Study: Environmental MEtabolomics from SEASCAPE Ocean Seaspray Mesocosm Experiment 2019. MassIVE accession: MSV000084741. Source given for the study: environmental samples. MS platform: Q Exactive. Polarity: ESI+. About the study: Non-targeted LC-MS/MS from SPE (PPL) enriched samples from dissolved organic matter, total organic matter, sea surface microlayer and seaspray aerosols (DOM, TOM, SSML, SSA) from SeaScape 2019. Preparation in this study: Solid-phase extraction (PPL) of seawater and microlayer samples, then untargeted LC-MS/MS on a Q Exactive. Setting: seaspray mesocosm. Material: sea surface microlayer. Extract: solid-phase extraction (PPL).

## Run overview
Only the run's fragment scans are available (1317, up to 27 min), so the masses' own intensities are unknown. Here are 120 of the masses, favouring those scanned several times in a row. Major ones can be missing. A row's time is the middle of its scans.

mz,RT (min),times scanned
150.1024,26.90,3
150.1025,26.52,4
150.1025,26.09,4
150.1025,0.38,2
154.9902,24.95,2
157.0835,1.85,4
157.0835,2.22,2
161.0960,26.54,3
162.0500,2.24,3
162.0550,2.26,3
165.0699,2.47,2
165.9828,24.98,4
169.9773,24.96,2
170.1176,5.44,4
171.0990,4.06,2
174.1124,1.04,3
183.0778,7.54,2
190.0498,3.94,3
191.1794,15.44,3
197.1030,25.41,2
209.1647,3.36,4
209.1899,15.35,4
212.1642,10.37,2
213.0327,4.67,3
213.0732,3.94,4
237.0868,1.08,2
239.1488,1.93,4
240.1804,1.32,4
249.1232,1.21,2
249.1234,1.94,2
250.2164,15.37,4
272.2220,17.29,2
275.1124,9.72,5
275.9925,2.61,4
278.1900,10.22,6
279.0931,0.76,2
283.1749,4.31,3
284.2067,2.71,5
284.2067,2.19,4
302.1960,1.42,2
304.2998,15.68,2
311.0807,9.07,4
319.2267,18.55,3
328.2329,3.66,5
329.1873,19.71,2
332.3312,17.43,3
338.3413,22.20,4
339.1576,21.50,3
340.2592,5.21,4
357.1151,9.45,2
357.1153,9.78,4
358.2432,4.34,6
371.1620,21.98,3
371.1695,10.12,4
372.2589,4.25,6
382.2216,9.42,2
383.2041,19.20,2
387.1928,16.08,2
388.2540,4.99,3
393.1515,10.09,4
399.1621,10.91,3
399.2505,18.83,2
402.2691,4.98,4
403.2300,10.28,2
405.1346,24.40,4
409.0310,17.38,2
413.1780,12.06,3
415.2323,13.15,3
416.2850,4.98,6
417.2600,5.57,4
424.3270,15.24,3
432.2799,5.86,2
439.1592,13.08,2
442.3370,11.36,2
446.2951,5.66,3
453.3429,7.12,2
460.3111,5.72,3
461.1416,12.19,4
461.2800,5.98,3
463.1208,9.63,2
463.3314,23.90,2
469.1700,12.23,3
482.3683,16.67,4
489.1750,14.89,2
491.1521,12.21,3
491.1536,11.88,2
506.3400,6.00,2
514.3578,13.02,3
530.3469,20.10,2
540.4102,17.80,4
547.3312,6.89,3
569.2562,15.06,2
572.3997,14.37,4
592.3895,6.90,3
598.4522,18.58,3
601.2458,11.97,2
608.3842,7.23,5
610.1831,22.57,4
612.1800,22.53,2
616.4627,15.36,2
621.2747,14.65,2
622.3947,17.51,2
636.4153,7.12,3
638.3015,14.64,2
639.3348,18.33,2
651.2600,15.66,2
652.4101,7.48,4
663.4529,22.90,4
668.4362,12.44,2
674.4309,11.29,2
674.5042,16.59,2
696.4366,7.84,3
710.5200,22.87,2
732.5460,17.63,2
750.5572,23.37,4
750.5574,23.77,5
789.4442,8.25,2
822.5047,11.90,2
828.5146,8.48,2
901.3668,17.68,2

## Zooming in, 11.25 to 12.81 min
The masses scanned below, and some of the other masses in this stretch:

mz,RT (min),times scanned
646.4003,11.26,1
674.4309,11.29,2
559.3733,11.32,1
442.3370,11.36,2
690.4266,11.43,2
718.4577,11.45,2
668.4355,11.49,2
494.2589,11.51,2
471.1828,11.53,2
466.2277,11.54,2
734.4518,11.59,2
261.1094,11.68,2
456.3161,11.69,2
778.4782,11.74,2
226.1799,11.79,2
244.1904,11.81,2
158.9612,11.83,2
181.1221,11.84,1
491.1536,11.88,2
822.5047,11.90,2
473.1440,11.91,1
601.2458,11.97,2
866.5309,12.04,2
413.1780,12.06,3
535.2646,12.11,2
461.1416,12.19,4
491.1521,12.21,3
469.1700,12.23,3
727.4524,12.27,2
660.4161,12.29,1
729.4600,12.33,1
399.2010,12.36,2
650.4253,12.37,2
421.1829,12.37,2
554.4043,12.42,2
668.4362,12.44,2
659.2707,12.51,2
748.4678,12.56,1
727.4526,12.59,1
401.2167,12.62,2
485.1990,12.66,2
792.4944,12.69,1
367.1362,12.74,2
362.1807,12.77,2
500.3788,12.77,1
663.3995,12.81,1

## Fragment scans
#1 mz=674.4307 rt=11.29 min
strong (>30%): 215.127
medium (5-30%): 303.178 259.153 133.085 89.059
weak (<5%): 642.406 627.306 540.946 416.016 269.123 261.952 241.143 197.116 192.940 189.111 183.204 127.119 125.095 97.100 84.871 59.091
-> C31H64NO14+; most likely C31H60O14 as [M+NH4]+. No structure assigned.
Peak assignments: 259.153 = C13H23O5+; 215.127 = C11H19O4+; 197.116 = C11H17O3+; 133.085 = C6H13O3+; 125.095 = C8H13O+; 89.059 = C4H9O2+

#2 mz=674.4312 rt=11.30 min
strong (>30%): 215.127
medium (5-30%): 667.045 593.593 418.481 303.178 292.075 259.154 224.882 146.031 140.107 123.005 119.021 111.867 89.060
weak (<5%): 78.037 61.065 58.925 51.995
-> C31H64NO14+; most likely C31H60O14 as [M+NH4]+. No structure assigned. This scan alone may not settle the call.
Peak assignments: 259.154 = C13H23O5+; 215.127 = C11H19O4+; 89.060 = C4H9O2+; 61.065 = C3H9O+

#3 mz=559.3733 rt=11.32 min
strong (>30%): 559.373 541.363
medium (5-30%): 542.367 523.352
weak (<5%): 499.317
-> Tentative composition C32H51N2O6+.
Possible structures for C32H50N2O6 [M+H]+ (probability): 0.12 CC1CC(C)CC(C)C(O)C(C#N)=CC=CCC(C2CCCC2C(=O)N2CCOCC2)OC(=O)CC(O)C(C)C1; 0.04 CC1(C)CC(C(CC(=O)O)NC(=O)CON=C2C=C3CCC4C(CCC5(C)C4CCC5(C)O)C3(C)CC2)CCO1; 0.84 other
Peak assignments: 559.373 = C32H51N2O6+ precursor; 541.363 = C32H49N2O5+ (H2O lost); 523.352 = C32H47N2O4+ (2 H2O lost)

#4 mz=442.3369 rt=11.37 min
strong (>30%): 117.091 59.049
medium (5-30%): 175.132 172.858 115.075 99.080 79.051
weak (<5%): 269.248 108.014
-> Likely PPG (7), CC(O)COC(C)COC(C)COC(C)COC(C)COC(C)COC(C)CO (C21H44O8, [M+NH4]+). Class: Organooxygen compounds.
Possible structures for C21H44O8 [M+NH4]+ (probability): 0.84 PPG (7), CC(O)COC(C)COC(C)COC(C)COC(C)COC(C)COC(C)CO; 0.03 CC(O)COCC(C)OCC(C)OCC(C)OCC(C)OCC(C)OCC(C)O; 0.13 other
Peak assignments: 175.132 = C9H19O3+; 117.091 = C6H13O2+; 115.075 = C6H11O2+; 99.080 = C6H11O+; 59.049 = C3H7O+

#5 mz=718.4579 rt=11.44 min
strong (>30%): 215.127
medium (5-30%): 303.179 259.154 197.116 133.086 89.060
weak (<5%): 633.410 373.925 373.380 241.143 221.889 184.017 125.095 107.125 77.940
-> C33H68NO15+; most likely C33H64O15 as [M+NH4]+. No structure assigned.
Peak assignments: 303.179 = C15H27O6+; 259.154 = C13H23O5+; 241.143 = C13H21O4+; 215.127 = C11H19O4+; 197.116 = C11H17O3+; 133.086 = C6H13O3+; 89.060 = C4H9O2+

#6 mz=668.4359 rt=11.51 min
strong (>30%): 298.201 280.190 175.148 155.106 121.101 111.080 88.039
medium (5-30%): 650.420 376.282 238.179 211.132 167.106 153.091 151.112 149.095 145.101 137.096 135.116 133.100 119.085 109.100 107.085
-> Tentative composition C36H62NO10+.
Peak assignments: 298.201 = C16H28NO4+; 280.190 = C16H26NO3+; 238.179 = C14H24NO2+; 211.132 = C12H19O3+; 175.148 = C13H19+; 167.106 = C10H15O2+; 155.106 = C9H15O2+; 153.091 = C9H13O2+; 151.112 = C10H15O+; 149.095 = C10H13O+; 145.101 = C11H13+; 137.096 = C9H13O+; 135.116 = C10H15+; 133.100 = C10H13+; 121.101 = C9H13+; 119.085 = C9H11+; 111.080 = C7H11O+; 109.100 = C8H13+; 107.085 = C8H11+; 88.039 = C3H6NO2+

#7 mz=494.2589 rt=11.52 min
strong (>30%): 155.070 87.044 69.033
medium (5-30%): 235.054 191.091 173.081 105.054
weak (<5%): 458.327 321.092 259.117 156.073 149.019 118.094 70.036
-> C22H40NO11+; most likely C22H36O11 as [M+NH4]+. No structure assigned. Class: Carboxylic acids and derivatives.
Possible structures for C22H36O11 [M+NH4]+ (probability): 0.19 CCOC(=O)CC(C)OC(=O)CC(C)OC(=O)CC(C)OC(=O)CC(C)OC(=O)CC(C)O (in silico); 0.81 other
Peak assignments: 259.117 = C12H19O6+; 191.091 = C8H15O5+; 173.081 = C8H13O4+; 155.070 = C8H11O3+; 105.054 = C4H9O3+; 87.044 = C4H7O2+; 69.033 = C4H5O+

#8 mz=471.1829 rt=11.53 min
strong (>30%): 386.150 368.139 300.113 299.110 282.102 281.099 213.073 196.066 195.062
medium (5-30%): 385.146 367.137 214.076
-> The ion is C20H32NaO11+. This scan alone may not settle the call. Much of the strong signal is not assigned to this ion.

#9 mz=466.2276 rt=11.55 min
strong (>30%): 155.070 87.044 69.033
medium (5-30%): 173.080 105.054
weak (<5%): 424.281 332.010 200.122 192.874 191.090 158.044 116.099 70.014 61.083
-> [M+NH4]+ of C20H32O11; best candidate, uncertain: CC(O)CC(=O)OC(C)CC(=O)OC(C)CC(=O)OC(C)CC(=O)OC(C)CC(=O)O. Class: Carboxylic acids and derivatives.
Possible structures for C20H32O11 [M+NH4]+ (probability): 0.66 CC(O)CC(=O)OC(C)CC(=O)OC(C)CC(=O)OC(C)CC(=O)OC(C)CC(=O)O; 0.34 other
Peak assignments: 173.080 = C8H13O4+; 155.070 = C8H11O3+; 105.054 = C4H9O3+; 87.044 = C4H7O2+; 69.033 = C4H5O+

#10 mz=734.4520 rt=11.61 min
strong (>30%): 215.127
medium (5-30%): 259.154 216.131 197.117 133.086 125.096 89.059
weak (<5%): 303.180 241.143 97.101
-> C33H68NO16+; most likely C33H64O16 as [M+NH4]+. No structure assigned.
Peak assignments: 303.180 = C15H27O6+; 259.154 = C13H23O5+; 215.127 = C11H19O4+; 197.117 = C11H17O3+; 133.086 = C6H13O3+; 125.096 = C8H13O+; 89.059 = C4H9O2+

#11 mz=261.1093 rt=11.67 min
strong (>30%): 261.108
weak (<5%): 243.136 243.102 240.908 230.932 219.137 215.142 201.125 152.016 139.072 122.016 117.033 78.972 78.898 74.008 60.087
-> Tentative composition C13H18NaO4+. This scan alone may not settle the call.

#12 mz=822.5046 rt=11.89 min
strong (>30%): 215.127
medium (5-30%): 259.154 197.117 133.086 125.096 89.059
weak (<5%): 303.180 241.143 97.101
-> C37H76NO18+; most likely C37H72O18 as [M+NH4]+. No structure assigned.
Possible structures for C37H72O18 [M+NH4]+ (probability): 0.17 O=C(O)CCCCCCCC(=O)OCCOCCOCCOCCOCCOCCOCCOCCOCCOCCOCCOCCOCCOCCO (in silico); 0.83 other
Peak assignments: 303.180 = C15H27O6+; 259.154 = C13H23O5+; 241.143 = C13H21O4+; 215.127 = C11H19O4+; 197.117 = C11H17O3+; 133.086 = C6H13O3+; 125.096 = C8H13O+; 89.059 = C4H9O2+

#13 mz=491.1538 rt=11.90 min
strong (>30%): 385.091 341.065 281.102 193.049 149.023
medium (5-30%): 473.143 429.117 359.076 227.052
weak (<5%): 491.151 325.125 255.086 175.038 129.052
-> [M+H]+ of C24H26O11; a weak lead is O=C(OCCO)c1ccc(C(=O)OCCOC(=O)c2ccc(C(=O)OCCOCCO)cc2)cc1 or something close to it. Class: Carboxylic acids and derivatives.
Possible structures for C24H26O11 [M+H]+ (probability): 0.24 O=C(OCCO)c1ccc(C(=O)OCCOC(=O)c2ccc(C(=O)OCCOCCO)cc2)cc1; 0.76 other
Peak assignments: 491.151 = C24H27O11+ precursor; 473.143 = C24H25O10+ (H2O lost); 429.117 = C22H21O9+ (C2H6O2 lost); 385.091 = C20H17O8+; 359.076 = C18H15O8+; 341.065 = C18H13O7+; 281.102 = C14H17O6+; 255.086 = C12H15O6+; 193.049 = C10H9O4+; 149.023 = C8H5O3+

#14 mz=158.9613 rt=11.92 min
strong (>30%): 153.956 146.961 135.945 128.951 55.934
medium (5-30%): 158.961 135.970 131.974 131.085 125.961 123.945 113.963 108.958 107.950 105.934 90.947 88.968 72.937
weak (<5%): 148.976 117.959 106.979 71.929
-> Reads as salt cluster ion.

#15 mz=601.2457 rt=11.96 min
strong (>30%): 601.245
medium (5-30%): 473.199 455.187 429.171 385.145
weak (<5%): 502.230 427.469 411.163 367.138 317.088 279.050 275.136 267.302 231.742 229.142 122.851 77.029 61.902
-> C26H42NaO14+; most likely C26H42O14 as [M+Na]+. No structure assigned. Class: Carboxylic acids and derivatives.
Possible structures for C26H42O14 [M+Na]+ (probability): 0.15 O=C(O)CCCCC(=O)OCCOCCOC(=O)CCCCC(=O)OCCOCCOC(=O)CCCCC(=O)O (in silico); 0.85 other
Peak assignments: 601.245 = C26H42NaO14+ precursor; 455.187 = C20H32NaO10+; 429.171 = C18H30NaO10+; 411.163 = C18H28NaO9+; 385.145 = C16H26NaO9+; 367.138 = C18H23O8+; 279.050 = C13H11O7+; 229.142 = C12H21O4+

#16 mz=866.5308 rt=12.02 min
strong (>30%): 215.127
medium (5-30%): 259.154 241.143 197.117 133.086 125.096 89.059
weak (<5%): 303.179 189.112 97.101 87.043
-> C39H80NO19+; most likely C39H76O19 as [M+NH4]+. No structure assigned.
Possible structures for C39H76O19 [M+NH4]+ (probability): 0.20 O=C(O)CCCCCCCC(=O)OCCOCCOCCOCCOCCOCCOCCOCCOCCOCCOCCOCCOCCOCCOCCO (in silico); 0.80 other
Peak assignments: 259.154 = C13H23O5+; 241.143 = C13H21O4+; 215.127 = C11H19O4+; 197.117 = C11H17O3+; 133.086 = C6H13O3+; 125.096 = C8H13O+; 89.059 = C4H9O2+

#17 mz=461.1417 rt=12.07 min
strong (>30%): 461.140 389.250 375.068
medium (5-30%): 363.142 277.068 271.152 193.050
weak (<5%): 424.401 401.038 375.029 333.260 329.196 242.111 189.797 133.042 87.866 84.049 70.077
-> Tentative composition C21H26NaO10+. This scan alone may not settle the call.

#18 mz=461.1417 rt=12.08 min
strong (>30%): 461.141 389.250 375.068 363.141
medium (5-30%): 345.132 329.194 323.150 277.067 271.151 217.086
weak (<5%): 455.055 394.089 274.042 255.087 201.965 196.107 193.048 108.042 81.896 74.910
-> C21H26NaO10+; most likely C21H26O10 as [M+Na]+. No structure assigned.
Peak assignments: 461.141 = C21H26NaO10+ precursor; 375.068 = C16H16NaO9+ (C5H10O lost); 363.141 = C17H24NaO7+ (C4H2O3 lost); 345.132 = C19H21O6+; 277.067 = C12H14NaO6+; 217.086 = C13H13O3+; 193.048 = C10H9O4+

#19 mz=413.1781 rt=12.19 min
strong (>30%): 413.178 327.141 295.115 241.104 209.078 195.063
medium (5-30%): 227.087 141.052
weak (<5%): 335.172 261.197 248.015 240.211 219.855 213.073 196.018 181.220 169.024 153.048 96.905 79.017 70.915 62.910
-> C18H30NaO9+; most likely C18H30O9 as [M+Na]+. No structure assigned.
Peak assignments: 413.178 = C18H30NaO9+ precursor; 327.141 = C14H24NaO7+ (C4H6O2 lost); 295.115 = C13H20NaO6+; 241.104 = C10H18NaO5+; 209.078 = C9H14NaO4+; 195.063 = C8H12NaO4+; 141.052 = C5H10NaO3+

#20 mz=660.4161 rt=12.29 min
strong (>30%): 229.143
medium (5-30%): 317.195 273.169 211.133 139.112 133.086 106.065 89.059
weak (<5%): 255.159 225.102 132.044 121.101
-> C30H62NO14+; most likely C30H58O14 as [M+NH4]+. No structure assigned.
Possible structures for C30H58O14 [M+NH4]+ (probability): 0.11 O=C(CCCCCCCCC(=O)OCCOCCOCCOCCOCCO)OCCOCCOCCOCCOCCO (in silico); 0.05 O=C(O)CCCCCCCCC(=O)OCCOCCOCCOCCOCCOCCOCCOCCOCCOCCO (in silico); 0.84 other
Peak assignments: 317.195 = C16H29O6+; 273.169 = C14H25O5+; 255.159 = C14H23O4+; 229.143 = C12H21O4+; 211.133 = C12H19O3+; 139.112 = C9H15O+; 133.086 = C6H13O3+; 89.059 = C4H9O2+

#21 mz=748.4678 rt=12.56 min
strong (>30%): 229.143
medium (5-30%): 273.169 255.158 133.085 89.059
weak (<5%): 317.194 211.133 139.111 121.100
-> C34H70NO16+; most likely C34H66O16 as [M+NH4]+. No structure assigned.
Possible structures for C34H66O16 [M+NH4]+ (probability): 0.09 O=C(O)CCCCCCCCC(=O)OCCOCCOCCOCCOCCOCCOCCOCCOCCOCCOCCOCCO (in silico); 0.07 O=C(CCCCCCCCC(=O)OCCOCCOCCOCCOCCOCCO)OCCOCCOCCOCCOCCOCCO (in silico); 0.84 other
Peak assignments: 273.169 = C14H25O5+; 255.158 = C14H23O4+; 229.143 = C12H21O4+; 211.133 = C12H19O3+; 133.085 = C6H13O3+; 89.059 = C4H9O2+

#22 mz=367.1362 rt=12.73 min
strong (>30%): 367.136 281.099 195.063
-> The ion is C16H24NaO8+.
Peak assignments: 367.136 = C16H24NaO8+ precursor; 281.099 = C12H18NaO6+ (C4H6O2 lost); 195.063 = C8H12NaO4+

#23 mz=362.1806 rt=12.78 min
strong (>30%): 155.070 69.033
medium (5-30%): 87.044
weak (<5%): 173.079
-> C16H28NO8+; most likely C16H24O8 as [M+NH4]+. No structure assigned.
Possible structures for C16H24O8 [M+NH4]+ (probability): 0.48 CC1CC(=O)OC(C)CC(=O)OC(C)CC(=O)OC(C)CC(=O)O1; 0.03 CC=CC(=O)OC(C)CC(=O)OC(C)CC(=O)OC(C)CC(=O)O (in silico); 0.49 other
Peak assignments: 155.070 = C8H11O3+; 87.044 = C4H7O2+; 69.033 = C4H5O+

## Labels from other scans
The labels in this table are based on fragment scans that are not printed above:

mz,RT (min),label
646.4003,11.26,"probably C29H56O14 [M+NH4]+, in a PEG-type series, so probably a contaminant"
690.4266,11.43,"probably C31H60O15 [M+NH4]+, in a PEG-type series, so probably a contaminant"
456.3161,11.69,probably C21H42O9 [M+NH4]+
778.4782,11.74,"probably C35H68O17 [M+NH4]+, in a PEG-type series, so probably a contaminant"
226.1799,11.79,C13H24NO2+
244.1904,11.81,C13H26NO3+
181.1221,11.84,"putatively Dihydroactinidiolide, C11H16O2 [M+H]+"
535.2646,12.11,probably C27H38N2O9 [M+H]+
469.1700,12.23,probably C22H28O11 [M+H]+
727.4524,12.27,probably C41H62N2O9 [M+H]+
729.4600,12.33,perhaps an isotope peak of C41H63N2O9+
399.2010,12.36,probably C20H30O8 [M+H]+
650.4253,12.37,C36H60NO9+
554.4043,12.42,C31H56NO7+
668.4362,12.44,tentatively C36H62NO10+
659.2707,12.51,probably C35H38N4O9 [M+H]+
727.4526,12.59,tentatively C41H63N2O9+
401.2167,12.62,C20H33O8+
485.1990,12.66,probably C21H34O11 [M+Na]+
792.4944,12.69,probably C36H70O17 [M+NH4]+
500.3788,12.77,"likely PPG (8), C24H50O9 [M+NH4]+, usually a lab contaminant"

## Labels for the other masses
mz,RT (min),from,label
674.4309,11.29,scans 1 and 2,probably C31H60O14 [M+NH4]+
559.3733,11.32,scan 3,tentatively C32H51N2O6+
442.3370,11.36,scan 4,"likely PPG (7), C21H44O8 [M+NH4]+, usually a lab contaminant"
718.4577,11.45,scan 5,probably C33H64O15 [M+NH4]+
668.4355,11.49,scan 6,tentatively C36H62NO10+
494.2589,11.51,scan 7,probably C22H36O11 [M+NH4]+
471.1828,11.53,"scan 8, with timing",probably [M+Na]+ of the molecule that gives 466.2277 (C20H32O11)
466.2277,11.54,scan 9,"tentatively CC(O)CC(=O)OC(C)CC(=O)OC(C)CC(=O)OC(C)CC(=O)OC(C)CC(=O)O, C20H32O11 [M+NH4]+"
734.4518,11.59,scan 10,"probably C33H64O16 [M+NH4]+, in a PEG-type series, so probably a contaminant"
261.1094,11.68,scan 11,tentatively C13H18NaO4+
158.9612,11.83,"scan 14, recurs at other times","probably a salt cluster ion (perhaps background, or a peak's tail)"
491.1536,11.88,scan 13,"tentatively O=C(OCCO)c1ccc(C(=O)OCCOC(=O)c2ccc(C(=O)OCCOCCO)cc2)cc1 or an isomer, C24H26O11 [M+H]+, usually a lab contaminant"
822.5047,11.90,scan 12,"probably C37H72O18 [M+NH4]+, in a PEG-type series, so probably a contaminant"
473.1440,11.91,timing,"probably [M+H-H2O]+ of the molecule that gives 491.1536 (C24H26O11), usually a lab contaminant"
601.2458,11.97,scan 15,probably C26H42O14 [M+Na]+
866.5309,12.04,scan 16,"probably C39H76O19 [M+NH4]+, in a PEG-type series, so probably a contaminant"
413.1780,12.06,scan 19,probably C18H30O9 [M+Na]+
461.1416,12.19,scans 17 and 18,probably C21H26O10 [M+Na]+
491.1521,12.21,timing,probably [M+Na]+ of the molecule that gives 469.1700 (C22H28O11)
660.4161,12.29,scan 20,probably C30H58O14 [M+NH4]+
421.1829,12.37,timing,probably [M+Na]+ of the molecule that gives 399.2010 (C20H30O8)
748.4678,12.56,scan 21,probably C34H66O16 [M+NH4]+
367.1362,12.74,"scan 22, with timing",probably [M+Na]+ of the molecule that gives 362.1807 (C16H24O8)
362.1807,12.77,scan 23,probably C16H24O8 [M+NH4]+
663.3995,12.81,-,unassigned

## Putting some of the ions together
- At 11.54 min, 2 masses probably come from one molecule, tentatively CC(O)CC(=O)OC(C)CC(=O)OC(C)CC(=O)OC(C)CC(=O)OC(C)CC(=O)O (C20H32O11): 466.2277 [M+NH4]+ and 471.1828 [M+Na]+.
- At 11.88 min, 2 masses probably come from one molecule, tentatively O=C(OCCO)c1ccc(C(=O)OCCOC(=O)c2ccc(C(=O)OCCOCCO)cc2)cc1 or an isomer (C24H26O11), usually a lab contaminant: 491.1536 [M+H]+ and 473.1440 [M+H-H2O]+.
- At 12.23 min, 2 masses probably come from one molecule, C22H28O11: 469.1700 [M+H]+ and 491.1521 [M+Na]+.
- At 12.36 min, 2 masses probably come from one molecule, C20H30O8: 399.2010 [M+H]+ and 421.1829 [M+Na]+.
- At 12.77 min, 2 masses probably come from one molecule, C16H24O8: 362.1807 [M+NH4]+ and 367.1362 [M+Na]+.